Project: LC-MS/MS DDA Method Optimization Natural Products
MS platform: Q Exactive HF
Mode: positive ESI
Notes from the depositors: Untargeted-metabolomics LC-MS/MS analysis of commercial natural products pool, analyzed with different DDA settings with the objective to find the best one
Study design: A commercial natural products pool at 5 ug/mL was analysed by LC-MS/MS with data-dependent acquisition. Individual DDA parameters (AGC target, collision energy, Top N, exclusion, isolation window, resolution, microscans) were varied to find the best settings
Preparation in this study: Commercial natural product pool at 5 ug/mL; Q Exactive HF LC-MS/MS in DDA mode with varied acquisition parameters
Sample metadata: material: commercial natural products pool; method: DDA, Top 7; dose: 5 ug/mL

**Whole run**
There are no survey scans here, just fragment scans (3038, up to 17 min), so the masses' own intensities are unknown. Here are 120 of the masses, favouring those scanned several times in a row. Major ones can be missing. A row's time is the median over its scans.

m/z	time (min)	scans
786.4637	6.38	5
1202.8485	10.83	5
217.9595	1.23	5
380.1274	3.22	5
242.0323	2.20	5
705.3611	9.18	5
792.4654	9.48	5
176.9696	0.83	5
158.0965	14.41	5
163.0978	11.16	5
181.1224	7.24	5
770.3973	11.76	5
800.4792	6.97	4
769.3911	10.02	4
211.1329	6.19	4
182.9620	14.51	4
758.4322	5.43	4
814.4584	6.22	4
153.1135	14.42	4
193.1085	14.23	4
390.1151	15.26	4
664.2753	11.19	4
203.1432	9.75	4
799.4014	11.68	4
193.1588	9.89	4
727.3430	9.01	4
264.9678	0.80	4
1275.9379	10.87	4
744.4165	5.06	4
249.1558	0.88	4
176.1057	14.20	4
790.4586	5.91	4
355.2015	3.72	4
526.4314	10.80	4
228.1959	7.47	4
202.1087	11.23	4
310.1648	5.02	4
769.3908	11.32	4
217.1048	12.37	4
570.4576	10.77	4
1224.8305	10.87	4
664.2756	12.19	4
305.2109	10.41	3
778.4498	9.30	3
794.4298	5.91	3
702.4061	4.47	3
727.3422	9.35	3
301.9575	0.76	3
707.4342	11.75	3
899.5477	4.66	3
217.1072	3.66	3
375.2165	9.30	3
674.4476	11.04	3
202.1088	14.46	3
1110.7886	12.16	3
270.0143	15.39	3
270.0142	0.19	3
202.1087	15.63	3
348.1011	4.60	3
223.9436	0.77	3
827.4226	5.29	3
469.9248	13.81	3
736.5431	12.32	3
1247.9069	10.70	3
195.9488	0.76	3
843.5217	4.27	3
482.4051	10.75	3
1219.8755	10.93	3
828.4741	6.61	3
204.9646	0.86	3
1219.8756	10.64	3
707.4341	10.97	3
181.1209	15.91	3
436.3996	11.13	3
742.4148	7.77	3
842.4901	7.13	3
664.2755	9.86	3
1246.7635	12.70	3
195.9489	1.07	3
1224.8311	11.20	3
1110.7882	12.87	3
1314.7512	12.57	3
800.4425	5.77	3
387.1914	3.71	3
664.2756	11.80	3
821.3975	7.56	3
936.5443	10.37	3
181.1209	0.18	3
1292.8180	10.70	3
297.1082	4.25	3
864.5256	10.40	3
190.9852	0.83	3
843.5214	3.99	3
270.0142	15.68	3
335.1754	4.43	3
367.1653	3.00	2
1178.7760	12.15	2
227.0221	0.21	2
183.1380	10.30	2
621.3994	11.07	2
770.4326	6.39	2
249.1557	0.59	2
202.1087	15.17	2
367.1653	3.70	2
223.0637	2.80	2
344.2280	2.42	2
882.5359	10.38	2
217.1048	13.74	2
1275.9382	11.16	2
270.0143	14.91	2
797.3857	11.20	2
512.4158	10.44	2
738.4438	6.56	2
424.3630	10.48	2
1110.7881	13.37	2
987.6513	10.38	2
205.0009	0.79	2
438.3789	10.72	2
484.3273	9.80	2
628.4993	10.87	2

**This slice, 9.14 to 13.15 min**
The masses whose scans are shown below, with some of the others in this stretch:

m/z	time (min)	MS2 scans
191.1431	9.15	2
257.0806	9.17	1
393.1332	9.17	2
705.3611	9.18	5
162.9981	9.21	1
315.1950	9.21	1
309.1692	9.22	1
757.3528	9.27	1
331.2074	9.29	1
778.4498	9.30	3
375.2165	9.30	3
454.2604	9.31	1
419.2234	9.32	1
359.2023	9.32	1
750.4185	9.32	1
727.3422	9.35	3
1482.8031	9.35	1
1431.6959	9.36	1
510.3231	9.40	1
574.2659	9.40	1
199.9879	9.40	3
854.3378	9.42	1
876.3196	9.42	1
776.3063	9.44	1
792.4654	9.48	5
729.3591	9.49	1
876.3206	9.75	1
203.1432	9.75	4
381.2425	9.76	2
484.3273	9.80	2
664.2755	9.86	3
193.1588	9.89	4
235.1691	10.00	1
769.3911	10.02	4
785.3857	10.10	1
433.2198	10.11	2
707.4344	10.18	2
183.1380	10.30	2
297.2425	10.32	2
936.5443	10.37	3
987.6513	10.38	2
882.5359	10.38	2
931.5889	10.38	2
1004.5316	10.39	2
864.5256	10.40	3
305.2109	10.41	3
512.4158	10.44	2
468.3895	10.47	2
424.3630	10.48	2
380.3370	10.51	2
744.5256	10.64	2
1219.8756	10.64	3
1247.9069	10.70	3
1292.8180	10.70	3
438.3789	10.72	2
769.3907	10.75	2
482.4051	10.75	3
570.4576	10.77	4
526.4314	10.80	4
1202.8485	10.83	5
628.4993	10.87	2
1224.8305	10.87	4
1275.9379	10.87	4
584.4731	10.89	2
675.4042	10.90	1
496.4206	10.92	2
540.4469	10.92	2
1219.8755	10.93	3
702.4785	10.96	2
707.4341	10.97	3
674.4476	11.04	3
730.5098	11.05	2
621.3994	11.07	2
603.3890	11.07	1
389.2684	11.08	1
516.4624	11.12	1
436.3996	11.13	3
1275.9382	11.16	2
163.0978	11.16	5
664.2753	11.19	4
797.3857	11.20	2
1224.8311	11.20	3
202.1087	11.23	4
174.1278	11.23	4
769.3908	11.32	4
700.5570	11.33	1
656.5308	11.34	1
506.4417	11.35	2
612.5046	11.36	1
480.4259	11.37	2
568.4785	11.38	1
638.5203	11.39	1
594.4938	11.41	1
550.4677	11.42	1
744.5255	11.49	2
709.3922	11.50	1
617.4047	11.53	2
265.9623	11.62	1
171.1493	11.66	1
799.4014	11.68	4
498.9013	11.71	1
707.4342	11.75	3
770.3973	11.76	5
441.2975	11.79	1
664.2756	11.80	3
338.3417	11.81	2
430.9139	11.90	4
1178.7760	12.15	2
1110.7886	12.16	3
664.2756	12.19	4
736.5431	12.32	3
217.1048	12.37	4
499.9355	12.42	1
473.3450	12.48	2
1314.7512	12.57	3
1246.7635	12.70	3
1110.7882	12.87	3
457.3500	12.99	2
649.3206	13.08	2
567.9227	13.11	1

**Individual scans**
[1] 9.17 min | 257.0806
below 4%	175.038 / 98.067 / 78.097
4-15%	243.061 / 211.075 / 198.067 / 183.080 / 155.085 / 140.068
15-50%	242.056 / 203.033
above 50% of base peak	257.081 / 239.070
Likely formula C15H12O4 ([M+H]+, ion C15H13O4+). (p = 0.72).
Peaks: 257.081 C15H13O4+ (precursor) | 239.070 C15H11O3+ | 211.075 C14H11O2+ | 203.033 C11H7O4+ | 198.067 C13H10O2+• | 183.080 C13H11O+ | 155.085 C12H11+

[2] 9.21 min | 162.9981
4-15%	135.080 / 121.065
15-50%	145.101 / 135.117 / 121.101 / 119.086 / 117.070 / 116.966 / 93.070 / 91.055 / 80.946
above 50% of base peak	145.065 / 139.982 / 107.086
Reads as inorganic or metal-containing ion. This scan alone may not settle the call. (p = 0.78)

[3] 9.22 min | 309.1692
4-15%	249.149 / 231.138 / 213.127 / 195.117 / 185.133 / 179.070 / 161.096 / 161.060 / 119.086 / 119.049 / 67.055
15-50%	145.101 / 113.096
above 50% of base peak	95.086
Likely formula C17H24O5 ([M+H]+, ion C17H25O5+). (p = 0.78).
Peaks: 249.149 C15H21O3+ | 231.138 C15H19O2+ | 213.127 C15H17O+ | 195.117 C15H15+ | 185.133 C14H17+ | 179.070 C10H11O3+ | 161.096 C11H13O+ | 161.060 C10H9O2+ | 145.101 C11H13+ | 119.086 C9H11+ | 119.049 C8H7O+ | 113.096 C7H13O+ | 95.086 C7H11+ | 67.055 C5H7+

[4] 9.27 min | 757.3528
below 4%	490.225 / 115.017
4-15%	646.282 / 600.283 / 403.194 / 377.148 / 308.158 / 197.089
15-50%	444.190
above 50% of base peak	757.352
Likely formula C38H50N6O9 ([M+Na]+, ion C38H50N6NaO9+). (p = 0.79). Likely class: Peptidomimetics.
Peaks: 757.352 C38H50N6NaO9+ (precursor) | 444.190 C24H27N3NaO4+ | 308.158 C13H23N3NaO4+ | 197.089 C7H14N2NaO3+

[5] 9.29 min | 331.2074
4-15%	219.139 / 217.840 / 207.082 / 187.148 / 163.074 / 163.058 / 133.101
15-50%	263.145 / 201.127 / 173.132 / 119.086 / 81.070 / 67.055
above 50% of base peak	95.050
Mass differences fit C5H8 to 263.145. Fragments with one fitting formula: 173.132 C13H17+, 133.101 C10H13+, 119.086 C9H11+, 95.050 C6H7O+, 81.070 C6H9+. Formula: undetermined. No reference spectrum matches.

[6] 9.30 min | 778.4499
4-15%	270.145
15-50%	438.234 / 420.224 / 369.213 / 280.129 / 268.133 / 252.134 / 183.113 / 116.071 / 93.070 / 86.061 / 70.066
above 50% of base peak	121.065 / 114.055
Fragments with one fitting formula: 121.065 C8H9O+, 116.071 C5H10NO2+, 114.055 C5H8NO2+, 93.070 C7H9+, 86.061 C4H8NO+. Formula: undetermined. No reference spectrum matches.

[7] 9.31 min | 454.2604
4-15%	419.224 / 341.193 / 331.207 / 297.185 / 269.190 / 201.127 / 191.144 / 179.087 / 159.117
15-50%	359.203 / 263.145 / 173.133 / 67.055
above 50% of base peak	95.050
Mass differences fit H2O + NH3 to 419.224. Fragments with one fitting formula: 173.133 C13H17+, 159.117 C12H15+, 95.050 C6H7O+. Formula: undetermined. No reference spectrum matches.

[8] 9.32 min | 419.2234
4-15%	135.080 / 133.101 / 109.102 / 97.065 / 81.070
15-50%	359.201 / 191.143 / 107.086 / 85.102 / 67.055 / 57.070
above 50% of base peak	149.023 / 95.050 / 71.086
Fragments with one fitting formula: 135.080 C9H11O+, 133.101 C10H13+, 109.102 C8H13+, 107.086 C8H11+, 97.065 C6H9O+, 95.050 C6H7O+, 81.070 C6H9+. Formula: undetermined. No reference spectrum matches.

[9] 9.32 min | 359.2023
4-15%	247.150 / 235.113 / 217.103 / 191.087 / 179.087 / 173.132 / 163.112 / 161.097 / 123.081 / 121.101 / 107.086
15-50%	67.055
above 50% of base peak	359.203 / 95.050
Fragments with one fitting formula: 173.132 C13H17+, 163.112 C11H15O+, 123.081 C8H11O+, 121.101 C9H13+, 107.086 C8H11+, 95.050 C6H7O+. Formula: undetermined. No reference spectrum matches.

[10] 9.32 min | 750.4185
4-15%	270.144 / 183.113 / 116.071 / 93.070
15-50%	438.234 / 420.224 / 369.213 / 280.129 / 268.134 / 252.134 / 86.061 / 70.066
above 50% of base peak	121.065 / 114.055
Ion formula probably C39H56N7O8+. (p = 0.69).
Peaks: 420.224 C20H30N5O5+ | 369.213 C17H29N4O5+ | 280.129 C13H18N3O4+ | 270.144 C10H18N6O3+• | 268.134 C17H18NO2+ | 252.134 C12H18N3O3+ | 183.113 C9H15N2O2+ | 121.065 C8H9O+ | 116.071 C5H10NO2+ | 114.055 C5H8NO2+ | 93.070 C7H9+ | 86.061 C4H8NO+ | 70.066 C4H8N+

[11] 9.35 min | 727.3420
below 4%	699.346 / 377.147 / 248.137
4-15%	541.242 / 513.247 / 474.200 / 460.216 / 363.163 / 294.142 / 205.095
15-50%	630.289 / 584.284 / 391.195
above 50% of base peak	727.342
Tentatively Antibiotic A-54556B, CC=CC=CC=CC(=O)NC(Cc1ccccc1)C(=O)NC1COC(=O)C2CCCN2C(=O)C(C)NC(=O)C(C)N(C)C(=O)C2CCCN2C1=O or a related isomer (C37H48N6O8, [M+Na]+). (p = 0.62). Likely class: Peptidomimetics.
Peaks: 727.342 C37H48N6NaO8+ (precursor) | 630.289 C32H41N5NaO7+ | 584.284 C31H39N5NaO5+ | 460.216 C20H31N5NaO6+ | 391.195 C17H28N4NaO5+ | 377.147 C20H22N2NaO4+ | 363.163 C12H23N6O7+ | 294.142 C12H21N3NaO4+ | 205.095 C9H14N2NaO2+

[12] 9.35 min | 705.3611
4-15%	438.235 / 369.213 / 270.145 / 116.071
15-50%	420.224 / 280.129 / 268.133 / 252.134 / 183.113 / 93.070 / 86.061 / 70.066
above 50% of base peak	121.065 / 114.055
Tentatively Antibiotic A-54556B, CC=CC=CC=CC(=O)NC(Cc1ccccc1)C(=O)NC1COC(=O)C2CCCN2C(=O)C(C)NC(=O)C(C)N(C)C(=O)C2CCCN2C1=O or a related isomer (C37H48N6O8, [M+H]+). (p = 0.70). Likely class: Peptidomimetics.
Peaks: 438.235 C20H32N5O6+ | 420.224 C20H30N5O5+ | 369.213 C17H29N4O5+ | 280.129 C13H18N3O4+ | 270.145 C12H20N3O4+ | 268.133 C17H18NO2+ | 252.134 C12H18N3O3+ | 183.113 C9H15N2O2+ | 121.065 C8H9O+ | 116.071 C5H10NO2+ | 114.055 C5H8NO2+ | 93.070 C7H9+ | 86.061 C4H8NO+ | 70.066 C4H8N+

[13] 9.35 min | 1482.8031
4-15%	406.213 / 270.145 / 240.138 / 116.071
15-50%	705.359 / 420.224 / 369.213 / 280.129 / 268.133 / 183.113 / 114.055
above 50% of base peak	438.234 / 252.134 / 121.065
Fragments with one fitting formula: 121.065 C8H9O+, 116.071 C5H10NO2+, 114.055 C5H8NO2+. Formula: undetermined. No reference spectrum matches.

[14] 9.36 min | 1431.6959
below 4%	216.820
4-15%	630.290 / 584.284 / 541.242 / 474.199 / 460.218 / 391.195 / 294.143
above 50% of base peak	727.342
Appears at about the same time as scan 11, and the two masses fit one molecule, C37H48N6O8, as [M+Na]+ there and [2M+Na]+ here. That would make the ion C74H96N12NaO16+.

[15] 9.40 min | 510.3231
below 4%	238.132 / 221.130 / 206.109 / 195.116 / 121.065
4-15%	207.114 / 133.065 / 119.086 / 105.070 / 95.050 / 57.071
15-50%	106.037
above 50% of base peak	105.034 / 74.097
Fragments with one fitting formula: 119.086 C9H11+, 105.070 C8H9+, 95.050 C6H7O+. Formula: undetermined. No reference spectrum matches.

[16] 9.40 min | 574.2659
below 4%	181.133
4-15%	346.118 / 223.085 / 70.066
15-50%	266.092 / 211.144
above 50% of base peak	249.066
Ion formula probably C31H36N5O6+. (p = 0.50).
Peaks: 266.092 C15H12N3O2+ | 249.066 C15H9N2O2+ | 211.144 C11H19N2O2+ | 70.066 C4H8N+

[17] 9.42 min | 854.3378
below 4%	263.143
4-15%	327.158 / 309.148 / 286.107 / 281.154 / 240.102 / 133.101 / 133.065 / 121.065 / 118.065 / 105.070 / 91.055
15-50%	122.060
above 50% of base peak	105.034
Tentatively Paclitaxel, CC(=O)OC1C(=O)C2(C)C(O)CC3OCC3(OC(C)=O)C2C(OC(=O)c2ccccc2)C2(O)CC(OC(=O)C(O)C(NC(=O)c3ccccc3)c3ccccc3)C(C)=C1C2(C)C (C47H51NO14, [M+H]+). (p = 0.53). Likely class: Prenol lipids.
Peaks: 309.148 C20H21O3+ | 286.107 C16H16NO4+ | 281.154 C19H21O2+ | 240.102 C15H14NO2+ | 133.101 C10H13+ | 133.065 C9H9O+ | 122.060 C7H8NO+ | 121.065 C8H9O+ | 118.065 C8H8N+ | 105.070 C8H9+ | 105.034 C7H5O+ | 91.055 C7H7+
Ranked candidates for C47H51NO14 [M+H]+: Paclitaxel, CC(=O)OC1C(=O)C2(C)C(O)CC3OCC3(OC(C)=O)C2C(OC(=O)c2ccccc2)C2(O)CC(OC(=O)C(O)C(NC(=O)c3ccccc3)c3ccccc3)C(C)=C1C2(C)C 0.53 | CC(=O)OC1C(=O)C2(C)C(O)CC3OCC3(OC(=O)c3ccccc3)C2C(OC(C)=O)C2(O)CC(OC(=O)C(O)C(NC(=O)c3ccccc3)c3ccccc3)C(C)=C1C2(C)C 0.05 | other 0.42

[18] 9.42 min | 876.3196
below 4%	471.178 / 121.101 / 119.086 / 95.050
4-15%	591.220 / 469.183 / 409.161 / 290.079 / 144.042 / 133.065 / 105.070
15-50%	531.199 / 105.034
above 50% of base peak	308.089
Elutes with scan 17, and the two masses fit one molecule, C47H51NO14, as [M+H]+ there and [M+Na]+ here. Tentatively Paclitaxel, CC(=O)OC1C(=O)C2(C)C(O)CC3OCC3(OC(C)=O)C2C(OC(=O)c2ccccc2)C2(O)CC(OC(=O)C(O)C(NC(=O)c3ccccc3)c3ccccc3)C(C)=C1C2(C)C (C47H51NO14, [M+Na]+). (p = 0.56). Likely class: Prenol lipids.
Peaks: 591.220 C31H36NaO10+ | 531.199 C29H32NaO8+ | 469.183 C24H30NaO8+ | 409.161 C22H26NaO6+ | 308.089 C16H15NNaO4+ | 290.079 C16H13NNaO3+ | 144.042 C7H7NNaO+ | 133.065 C9H9O+ | 105.070 C8H9+ | 105.034 C7H5O+
Ranked candidates for C47H51NO14 [M+Na]+: Paclitaxel, CC(=O)OC1C(=O)C2(C)C(O)CC3OCC3(OC(C)=O)C2C(OC(=O)c2ccccc2)C2(O)CC(OC(=O)C(O)C(NC(=O)c3ccccc3)c3ccccc3)C(C)=C1C2(C)C 0.56 | CC(=O)OC1C(=O)C2(C)C(O)CC3OCC3(OC(=O)c3ccccc3)C2C(OC(C)=O)C2(O)CC(OC(=O)C(O)C(NC(=O)c3ccccc3)c3ccccc3)C(C)=C1C2(C)C 0.05 | CC(=O)OC1C(=O)C2(C)C(O)CC(OC(C)=O)C3(CO3)C2C(OC(=O)c2ccccc2)C2(O)CC(OC(=O)C(O)C(NC(=O)c3ccccc3)c3ccccc3)C(C)=C1C2(C)C 0.04 | other 0.35

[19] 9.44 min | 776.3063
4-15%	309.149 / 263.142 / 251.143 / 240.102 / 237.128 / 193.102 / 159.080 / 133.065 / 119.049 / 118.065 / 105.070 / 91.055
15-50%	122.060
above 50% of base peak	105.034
Ion formula probably C45H46NO11+. (p = 0.74).
Peaks: 309.149 C20H21O3+ | 251.143 C18H19O+ | 240.102 C15H14NO2+ | 237.128 C17H17O+ | 193.102 C15H13+ | 159.080 C11H11O+ | 133.065 C9H9O+ | 122.060 C7H8NO+ | 119.049 C8H7O+ | 118.065 C8H8N+ | 105.070 C8H9+ | 105.034 C7H5O+ | 91.055 C7H7+
Ranked candidates: CC(=O)OC1C2=C(C)C(OC(=O)C(O)C(NC(=O)c3ccccc3)c3ccccc3)CC(O)(C(OC(=O)c3ccccc3)c3ccccc3C1OC(C)=O)C2(C)C as [M+H]+ 0.14 | C=C1C2=CC(=O)C3(C)C(O)CC4OCC4(OC(C)=O)C3C(OC(=O)c3ccccc3)C(O)(CC1OC(=O)C(O)C(NC(=O)c1ccccc1)c1ccccc1)C2(C)C as [M+H-H2O]+ 0.07 | other 0.79

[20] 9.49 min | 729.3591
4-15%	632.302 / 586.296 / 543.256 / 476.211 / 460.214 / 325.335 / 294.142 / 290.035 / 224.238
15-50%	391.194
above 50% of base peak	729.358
Likely formula C37H50N6O8 ([M+Na]+, ion C37H50N6NaO8+). (p = 0.88).
Peaks: 729.358 C37H50N6NaO8+ (precursor) | 586.296 C28H43N4NaO8+• | 543.256 C26H35N6O7+ | 476.211 C20H31N5NaO7+ | 460.214 C28H30NO5+ | 391.194 C14H27N6O7+ | 294.142 C12H21N3NaO4+ | 224.238 C15H30N+
Ranked candidates for C37H50N6O8 [M+Na]+: CCCC=CC=CC(=O)NC(Cc1ccccc1)C(=O)NC1COC(=O)C2CCCN2C(=O)C(C)NC(=O)C(C)N(C)C(=O)C2CCCN2C1=O (in silico) 0.14 | other 0.86

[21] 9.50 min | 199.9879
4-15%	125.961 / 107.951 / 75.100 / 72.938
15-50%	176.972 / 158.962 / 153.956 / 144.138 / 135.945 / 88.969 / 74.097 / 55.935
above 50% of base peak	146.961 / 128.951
Reads as inorganic or metal-containing ion. (p = 0.80)

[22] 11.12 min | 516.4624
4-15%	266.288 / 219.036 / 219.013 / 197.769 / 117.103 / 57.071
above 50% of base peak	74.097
Ion formula probably C30H62NO5+. This scan alone may not settle the call. (p = 0.81).
Peaks: 74.097 C4H12N+ | 57.071 C4H9+

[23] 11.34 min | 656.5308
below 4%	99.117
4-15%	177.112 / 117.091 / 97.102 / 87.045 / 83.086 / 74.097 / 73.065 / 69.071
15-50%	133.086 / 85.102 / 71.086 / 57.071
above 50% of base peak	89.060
Likely CCCCCCCCCCCCCCCCOCCOCCOCCOCCOCCOCCOCCOCCOCCO or a close isomer (C34H70O10, [M+NH4]+). (p = 0.71). Likely class: Organooxygen compounds.
Peaks: 117.091 C6H13O2+ | 97.102 C7H13+ | 87.045 C4H7O2+ | 85.102 C6H13+ | 83.086 C6H11+ | 73.065 C4H9O+ | 71.086 C5H11+ | 69.071 C5H9+ | 57.071 C4H9+

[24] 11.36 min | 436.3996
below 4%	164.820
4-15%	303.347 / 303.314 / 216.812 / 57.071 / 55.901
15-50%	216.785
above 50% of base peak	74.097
The ion is C24H54NO5+. (p = 0.97). Likely class: Organooxygen compounds. This scan alone may not settle the call.
Peaks: 57.071 C4H9+

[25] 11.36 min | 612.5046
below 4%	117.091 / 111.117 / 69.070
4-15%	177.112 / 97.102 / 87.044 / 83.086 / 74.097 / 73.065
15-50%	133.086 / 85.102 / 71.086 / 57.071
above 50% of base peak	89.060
Tentatively CCCCCCCCCCCCOCCOCCOCCOCCOCCOCCOCCOCCOCCCC or a related isomer (C32H66O9, [M+NH4]+). (p = 0.65). Likely class: Organooxygen compounds.
Peaks: 97.102 C7H13+ | 87.044 C4H7O2+ | 85.102 C6H13+ | 83.086 C6H11+ | 73.065 C4H9O+ | 71.086 C5H11+ | 57.071 C4H9+

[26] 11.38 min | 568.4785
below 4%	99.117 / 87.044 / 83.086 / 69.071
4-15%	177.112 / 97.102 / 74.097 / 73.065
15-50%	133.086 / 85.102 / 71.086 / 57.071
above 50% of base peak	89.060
Tentatively CCCCCCCCCCCCCCCCOCCOCCOCCOCCOCCOCCOCCO or a related isomer (C30H62O8, [M+NH4]+). (p = 0.66). Likely class: Organooxygen compounds.
Peaks: 97.102 C7H13+ | 85.102 C6H13+ | 73.065 C4H9O+ | 71.086 C5H11+ | 57.071 C4H9+

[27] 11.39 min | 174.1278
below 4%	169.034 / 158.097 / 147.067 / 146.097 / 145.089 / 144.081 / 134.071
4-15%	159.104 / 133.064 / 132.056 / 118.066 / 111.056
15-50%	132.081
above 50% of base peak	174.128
[M+H]+ of C12H15N, probably 2,2,4-Trimethyl-1,2-dihydroquinoline, CC1=CC(C)(C)Nc2ccccc21. (p = 0.84). Likely class: Quinolines and derivatives.
Peaks: 174.128 C12H16N+ (precursor) | 159.104 C11H13N+• | 158.097 C11H12N+ | 146.097 C10H12N+ | 145.089 C10H11N+• | 144.081 C10H10N+ | 132.081 C9H10N+ | 118.066 C8H8N+
Ranked candidates for C12H15N [M+H]+: 2,2,4-Trimethyl-1,2-dihydroquinoline, CC1=CC(C)(C)Nc2ccccc21 0.84 | other 0.16

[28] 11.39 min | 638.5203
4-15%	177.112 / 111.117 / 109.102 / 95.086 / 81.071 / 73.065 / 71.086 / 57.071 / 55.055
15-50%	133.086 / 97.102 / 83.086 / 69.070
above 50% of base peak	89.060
Tentatively CCCCCCCCC=CCCCCCCCCOCCOCCOCCOCCOCCOCCOCCOCCO or a related isomer (C34H68O9, [M+NH4]+). (p = 0.53). Likely class: Organooxygen compounds.
Peaks: 111.117 C8H15+ | 109.102 C8H13+ | 97.102 C7H13+ | 95.086 C7H11+ | 83.086 C6H11+ | 81.071 C6H9+ | 73.065 C4H9O+ | 71.086 C5H11+ | 69.070 C5H9+ | 57.071 C4H9+ | 55.055 C4H7+

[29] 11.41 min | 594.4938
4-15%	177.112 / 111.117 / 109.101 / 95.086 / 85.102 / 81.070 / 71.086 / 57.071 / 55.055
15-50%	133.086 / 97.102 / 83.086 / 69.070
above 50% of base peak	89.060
Tentatively CCCCCCCCC=CCCCCCCCCOCCOCCOCCOCCOCCOCCOCCO or a related isomer (C32H64O8, [M+NH4]+). (p = 0.61). Likely class: Organooxygen compounds.
Peaks: 111.117 C8H15+ | 109.101 C8H13+ | 97.102 C7H13+ | 95.086 C7H11+ | 85.102 C6H13+ | 83.086 C6H11+ | 81.070 C6H9+ | 71.086 C5H11+ | 69.070 C5H9+ | 57.071 C4H9+ | 55.055 C4H7+

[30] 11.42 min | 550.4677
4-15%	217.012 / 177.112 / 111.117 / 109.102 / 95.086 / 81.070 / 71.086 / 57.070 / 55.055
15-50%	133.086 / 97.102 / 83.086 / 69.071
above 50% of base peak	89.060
Tentatively CCCCCCCCC=CCCCCCCCCOCCOCCOCCOCCOCCOCCO or a related isomer (C30H60O7, [M+NH4]+). (p = 0.63). Likely class: Organooxygen compounds.
Peaks: 111.117 C8H15+ | 109.102 C8H13+ | 97.102 C7H13+ | 95.086 C7H11+ | 83.086 C6H11+ | 81.070 C6H9+ | 71.086 C5H11+ | 69.071 C5H9+ | 57.070 C4H9+ | 55.055 C4H7+

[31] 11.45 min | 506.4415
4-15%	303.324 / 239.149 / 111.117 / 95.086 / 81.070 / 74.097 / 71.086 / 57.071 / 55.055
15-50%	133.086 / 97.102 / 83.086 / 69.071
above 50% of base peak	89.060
Tentatively CCCCCCCCC=CCCCCCCCCOCCOCCOCCOCCOCCO or a related isomer (C28H56O6, [M+NH4]+). (p = 0.60). Likely class: Organooxygen compounds.
Peaks: 239.149 C10H23O6+ | 111.117 C8H15+ | 97.102 C7H13+ | 95.086 C7H11+ | 83.086 C6H11+ | 81.070 C6H9+ | 71.086 C5H11+ | 69.071 C5H9+ | 57.071 C4H9+ | 55.055 C4H7+

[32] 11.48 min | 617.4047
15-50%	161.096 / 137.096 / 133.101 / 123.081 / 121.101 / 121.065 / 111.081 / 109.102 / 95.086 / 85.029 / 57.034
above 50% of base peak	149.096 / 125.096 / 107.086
Ion formula probably C36H57O8+. (p = 0.58).
Peaks: 161.096 C11H13O+ | 149.096 C10H13O+ | 137.096 C9H13O+ | 133.101 C10H13+ | 125.096 C8H13O+ | 123.081 C8H11O+ | 121.101 C9H13+ | 121.065 C8H9O+ | 111.081 C7H11O+ | 109.102 C8H13+ | 107.086 C8H11+ | 95.086 C7H11+ | 85.029 C4H5O2+ | 57.034 C3H5O+

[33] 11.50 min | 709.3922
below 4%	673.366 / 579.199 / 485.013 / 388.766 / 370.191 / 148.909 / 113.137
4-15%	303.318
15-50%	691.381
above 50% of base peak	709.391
Likely formula C39H58O10 ([M+Na]+, ion C39H58NaO10+). (p = 0.89). Likely class: Steroids and steroid derivatives. This scan alone may not settle the call.
Peaks: 709.391 C39H58NaO10+ (precursor) | 691.381 C39H56NaO9+

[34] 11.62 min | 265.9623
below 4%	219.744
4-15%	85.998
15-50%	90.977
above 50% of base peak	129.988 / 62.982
Reads as inorganic or metal-containing ion. (p = 0.80)

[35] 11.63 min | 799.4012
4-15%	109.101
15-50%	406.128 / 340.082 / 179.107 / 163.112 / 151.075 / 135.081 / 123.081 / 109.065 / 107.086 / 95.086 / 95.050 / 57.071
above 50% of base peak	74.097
Ion formula probably C42H59N2O13+. (p = 0.61).
Peaks: 406.128 C23H20NO6+ | 340.082 C18H14NO6+ | 179.107 C11H15O2+ | 163.112 C11H15O+ | 151.075 C9H11O2+ | 135.081 C9H11O+ | 123.081 C8H11O+ | 109.101 C8H13+ | 109.065 C7H9O+ | 107.086 C8H11+ | 95.086 C7H11+ | 95.050 C6H7O+ | 74.097 C4H12N+ | 57.071 C4H9+

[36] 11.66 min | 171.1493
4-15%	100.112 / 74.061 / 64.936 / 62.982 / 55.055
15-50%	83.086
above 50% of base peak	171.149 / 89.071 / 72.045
Likely formula C9H18N2O ([M+H]+, ion C9H19N2O+). (p = 0.89).
Peaks: 171.149 C9H19N2O+ (precursor) | 100.112 C6H14N+ | 89.071 C3H9N2O+ | 83.086 C6H11+ | 74.061 C3H8NO+ | 72.045 C3H6NO+ | 55.055 C4H7+
Ranked candidates for C9H18N2O [M+H]+: 3-Cyclohexyl-1,1-dimethylurea, CN(C)C(=O)NC1CCCCC1 0.15 | other 0.85

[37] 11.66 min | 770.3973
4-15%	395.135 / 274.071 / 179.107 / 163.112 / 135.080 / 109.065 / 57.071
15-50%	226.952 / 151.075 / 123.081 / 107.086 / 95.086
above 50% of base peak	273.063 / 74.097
Fragments with one fitting formula: 163.112 C11H15O+, 151.075 C9H11O2+, 135.080 C9H11O+, 123.081 C8H11O+, 109.065 C7H9O+, 107.086 C8H11+, 95.086 C7H11+. Formula: undetermined. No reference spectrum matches.

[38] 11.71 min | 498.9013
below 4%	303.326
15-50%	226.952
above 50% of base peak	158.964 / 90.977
Reads as salt cluster ion. (p = 0.96)

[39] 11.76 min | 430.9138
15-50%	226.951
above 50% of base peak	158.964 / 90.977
Reads as salt cluster ion. (p = 0.84)

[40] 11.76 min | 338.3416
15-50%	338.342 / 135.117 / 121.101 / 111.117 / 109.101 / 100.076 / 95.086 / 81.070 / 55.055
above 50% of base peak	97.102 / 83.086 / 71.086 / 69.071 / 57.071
Likely formula C22H43NO ([M+H]+, ion C22H44NO+). (p = 0.94). Likely class: Fatty Acyls.
Peaks: 338.342 C22H44NO+ (precursor) | 135.117 C10H15+ | 121.101 C9H13+ | 111.117 C8H15+ | 109.101 C8H13+ | 100.076 C5H10NO+ | 97.102 C7H13+ | 95.086 C7H11+ | 83.086 C6H11+ | 81.070 C6H9+ | 71.086 C5H11+ | 69.071 C5H9+ | 57.071 C4H9+ | 55.055 C4H7+

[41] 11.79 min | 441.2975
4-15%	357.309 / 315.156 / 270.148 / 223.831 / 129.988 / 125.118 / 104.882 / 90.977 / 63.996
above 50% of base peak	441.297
The ion is C26H42NaO4+. This scan alone may not settle the call.

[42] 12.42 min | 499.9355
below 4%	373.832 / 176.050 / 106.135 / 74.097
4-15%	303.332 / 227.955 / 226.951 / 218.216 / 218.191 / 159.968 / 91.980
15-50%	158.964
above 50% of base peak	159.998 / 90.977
Reads as inorganic or metal-containing ion. (p = 0.80)

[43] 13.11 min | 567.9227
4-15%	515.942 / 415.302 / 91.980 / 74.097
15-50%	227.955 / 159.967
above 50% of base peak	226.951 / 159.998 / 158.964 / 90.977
Reads as inorganic or metal-containing ion. (p = 0.80)

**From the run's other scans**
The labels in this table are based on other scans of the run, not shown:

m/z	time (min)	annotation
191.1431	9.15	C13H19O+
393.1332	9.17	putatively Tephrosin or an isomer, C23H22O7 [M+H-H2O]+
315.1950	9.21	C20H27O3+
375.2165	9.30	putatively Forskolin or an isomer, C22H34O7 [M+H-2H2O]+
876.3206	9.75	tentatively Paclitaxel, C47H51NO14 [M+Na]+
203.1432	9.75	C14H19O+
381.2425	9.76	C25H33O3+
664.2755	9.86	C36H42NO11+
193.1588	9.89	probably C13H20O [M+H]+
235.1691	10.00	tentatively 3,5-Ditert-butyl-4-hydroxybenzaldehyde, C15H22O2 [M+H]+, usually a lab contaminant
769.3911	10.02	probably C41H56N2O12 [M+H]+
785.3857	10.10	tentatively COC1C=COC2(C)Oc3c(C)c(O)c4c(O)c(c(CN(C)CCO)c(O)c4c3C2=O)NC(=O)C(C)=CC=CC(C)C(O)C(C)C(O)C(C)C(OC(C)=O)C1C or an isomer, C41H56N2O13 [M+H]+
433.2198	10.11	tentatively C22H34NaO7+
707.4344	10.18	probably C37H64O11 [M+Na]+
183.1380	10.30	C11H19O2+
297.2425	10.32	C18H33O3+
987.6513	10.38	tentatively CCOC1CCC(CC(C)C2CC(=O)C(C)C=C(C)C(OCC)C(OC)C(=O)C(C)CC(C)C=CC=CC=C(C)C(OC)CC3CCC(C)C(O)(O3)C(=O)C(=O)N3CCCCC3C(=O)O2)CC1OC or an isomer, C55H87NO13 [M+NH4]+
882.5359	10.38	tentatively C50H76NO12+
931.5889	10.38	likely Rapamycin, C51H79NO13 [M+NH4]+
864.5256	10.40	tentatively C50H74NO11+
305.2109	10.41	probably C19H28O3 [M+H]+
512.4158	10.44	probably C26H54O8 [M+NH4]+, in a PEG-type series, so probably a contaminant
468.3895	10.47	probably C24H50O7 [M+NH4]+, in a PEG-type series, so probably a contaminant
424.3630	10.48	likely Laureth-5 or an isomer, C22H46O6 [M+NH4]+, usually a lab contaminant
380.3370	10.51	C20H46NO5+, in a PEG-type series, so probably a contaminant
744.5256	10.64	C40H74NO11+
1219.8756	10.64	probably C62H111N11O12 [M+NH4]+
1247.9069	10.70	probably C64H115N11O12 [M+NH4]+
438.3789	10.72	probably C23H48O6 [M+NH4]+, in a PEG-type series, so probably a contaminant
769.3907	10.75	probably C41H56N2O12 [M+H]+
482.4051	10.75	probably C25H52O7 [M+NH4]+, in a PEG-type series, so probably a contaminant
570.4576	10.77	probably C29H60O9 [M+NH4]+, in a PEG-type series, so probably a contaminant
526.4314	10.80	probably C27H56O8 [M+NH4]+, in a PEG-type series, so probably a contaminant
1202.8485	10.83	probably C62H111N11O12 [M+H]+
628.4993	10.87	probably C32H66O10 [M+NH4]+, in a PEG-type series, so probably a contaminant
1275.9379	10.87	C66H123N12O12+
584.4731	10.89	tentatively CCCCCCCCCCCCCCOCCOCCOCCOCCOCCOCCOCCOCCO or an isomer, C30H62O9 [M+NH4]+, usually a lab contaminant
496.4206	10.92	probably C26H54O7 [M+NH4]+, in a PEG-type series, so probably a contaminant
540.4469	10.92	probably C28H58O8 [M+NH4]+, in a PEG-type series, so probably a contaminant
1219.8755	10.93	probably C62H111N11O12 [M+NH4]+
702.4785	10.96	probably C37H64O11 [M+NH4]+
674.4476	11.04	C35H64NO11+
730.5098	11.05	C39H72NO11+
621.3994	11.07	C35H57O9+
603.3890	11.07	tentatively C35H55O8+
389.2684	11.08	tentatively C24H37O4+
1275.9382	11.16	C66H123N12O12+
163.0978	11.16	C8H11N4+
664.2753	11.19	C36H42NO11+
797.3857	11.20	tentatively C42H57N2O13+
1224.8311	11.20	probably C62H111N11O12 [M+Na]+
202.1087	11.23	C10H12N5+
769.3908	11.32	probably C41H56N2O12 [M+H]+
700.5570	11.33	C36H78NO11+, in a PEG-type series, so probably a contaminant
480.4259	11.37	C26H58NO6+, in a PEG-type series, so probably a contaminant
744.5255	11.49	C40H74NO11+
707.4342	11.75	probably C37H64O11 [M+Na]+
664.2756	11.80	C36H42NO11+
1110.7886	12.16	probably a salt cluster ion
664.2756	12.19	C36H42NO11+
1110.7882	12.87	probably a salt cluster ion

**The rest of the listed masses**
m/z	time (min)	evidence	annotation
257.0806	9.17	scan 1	probably C15H12O4 [M+H]+
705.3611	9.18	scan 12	tentatively Antibiotic A-54556B or an isomer, C37H48N6O8 [M+H]+
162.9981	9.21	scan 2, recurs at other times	probably an inorganic or metal-containing ion (perhaps background, or a peak's tail)
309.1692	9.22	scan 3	probably C17H24O5 [M+H]+
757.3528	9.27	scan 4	probably C38H50N6O9 [M+Na]+
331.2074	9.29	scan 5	no label
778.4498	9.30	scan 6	no label
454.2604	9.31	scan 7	no label
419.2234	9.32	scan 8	no label
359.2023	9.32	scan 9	no label
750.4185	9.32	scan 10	tentatively C39H56N7O8+
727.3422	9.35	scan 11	tentatively Antibiotic A-54556B or an isomer, C37H48N6O8 [M+Na]+
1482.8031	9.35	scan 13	no label
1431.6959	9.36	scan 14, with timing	probably [2M+Na]+ of the molecule that gives 727.3422 (tentatively Antibiotic A-54556B or an isomer)
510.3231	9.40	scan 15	no label
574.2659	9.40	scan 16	tentatively C31H36N5O6+
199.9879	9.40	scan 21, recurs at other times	probably an inorganic or metal-containing ion (perhaps background, or a peak's tail)
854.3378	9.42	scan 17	tentatively Paclitaxel, C47H51NO14 [M+H]+
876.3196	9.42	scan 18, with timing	probably [M+Na]+ of the molecule that gives 854.3378 (tentatively Paclitaxel)
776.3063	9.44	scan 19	tentatively C45H46NO11+
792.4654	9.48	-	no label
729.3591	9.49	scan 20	probably C37H50N6O8 [M+Na]+
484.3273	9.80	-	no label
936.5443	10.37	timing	probably [M+Na]+ of the molecule that gives 931.5889 (likely Rapamycin)
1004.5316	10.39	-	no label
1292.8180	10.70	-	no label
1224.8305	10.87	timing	probably [M+Na]+ of the molecule that gives 1202.8485 (C62H111N11O12)
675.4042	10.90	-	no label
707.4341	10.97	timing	probably [M+Na]+ of the molecule that gives 702.4785 (C37H64O11)
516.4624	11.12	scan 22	tentatively C30H62NO5+
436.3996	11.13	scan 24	probably C24H54NO5+, in a PEG-type series, so probably a contaminant
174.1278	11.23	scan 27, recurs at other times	likely 2,2,4-Trimethyl-1,2-dihydroquinoline, C12H15N [M+H]+, usually a lab contaminant (perhaps background, or a peak's tail)
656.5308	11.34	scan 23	likely CCCCCCCCCCCCCCCCOCCOCCOCCOCCOCCOCCOCCOCCOCCO or an isomer, C34H70O10 [M+NH4]+, usually a lab contaminant
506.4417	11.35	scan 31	tentatively CCCCCCCCC=CCCCCCCCCOCCOCCOCCOCCOCCO or an isomer, C28H56O6 [M+NH4]+, usually a lab contaminant
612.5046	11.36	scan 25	tentatively CCCCCCCCCCCCOCCOCCOCCOCCOCCOCCOCCOCCOCCCC or an isomer, C32H66O9 [M+NH4]+, usually a lab contaminant
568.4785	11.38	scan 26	tentatively CCCCCCCCCCCCCCCCOCCOCCOCCOCCOCCOCCOCCO or an isomer, C30H62O8 [M+NH4]+, usually a lab contaminant
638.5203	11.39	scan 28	tentatively CCCCCCCCC=CCCCCCCCCOCCOCCOCCOCCOCCOCCOCCOCCO or an isomer, C34H68O9 [M+NH4]+, usually a lab contaminant
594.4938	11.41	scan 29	tentatively CCCCCCCCC=CCCCCCCCCOCCOCCOCCOCCOCCOCCOCCO or an isomer, C32H64O8 [M+NH4]+, usually a lab contaminant
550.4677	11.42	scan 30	tentatively CCCCCCCCC=CCCCCCCCCOCCOCCOCCOCCOCCOCCO or an isomer, C30H60O7 [M+NH4]+, usually a lab contaminant
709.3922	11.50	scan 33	probably C39H58O10 [M+Na]+
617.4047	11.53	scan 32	tentatively C36H57O8+
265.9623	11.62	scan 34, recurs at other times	probably an inorganic or metal-containing ion (perhaps background, or a peak's tail)
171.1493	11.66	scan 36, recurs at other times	probably C9H18N2O [M+H]+ (perhaps background, or a peak's tail)
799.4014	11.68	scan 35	tentatively C42H59N2O13+
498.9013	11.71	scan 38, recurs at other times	probably a salt cluster ion (perhaps background, or a peak's tail)
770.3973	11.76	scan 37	no label
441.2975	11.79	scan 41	probably C26H42NaO4+
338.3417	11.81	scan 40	probably C22H43NO [M+H]+
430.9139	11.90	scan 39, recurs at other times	probably a salt cluster ion (perhaps background, or a peak's tail)
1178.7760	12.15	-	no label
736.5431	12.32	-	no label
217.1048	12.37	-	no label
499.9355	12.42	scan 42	probably an inorganic or metal-containing ion
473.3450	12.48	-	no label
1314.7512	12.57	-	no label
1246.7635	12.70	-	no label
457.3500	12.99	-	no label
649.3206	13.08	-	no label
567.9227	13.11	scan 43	probably an inorganic or metal-containing ion

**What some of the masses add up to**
- At 9.35 min, 2 masses probably come from one molecule, tentatively Antibiotic A-54556B or an isomer (C37H48N6O8): 727.3422 [M+Na]+ and 1431.6959 [2M+Na]+.
- At 9.42 min, 2 masses probably come from one molecule, tentatively Paclitaxel (C47H51NO14): 854.3378 [M+H]+ and 876.3196 [M+Na]+.
- At 10.38 min, 2 masses probably come from one molecule, likely Rapamycin (C51H79NO13): 931.5889 [M+NH4]+ and 936.5443 [M+Na]+.
- At 10.83 min, 2 masses probably come from one molecule, C62H111N11O12: 1202.8485 [M+H]+ and 1224.8305 [M+Na]+.
- At 10.96 min, 2 masses probably come from one molecule, C37H64O11: 702.4785 [M+NH4]+ and 707.4341 [M+Na]+.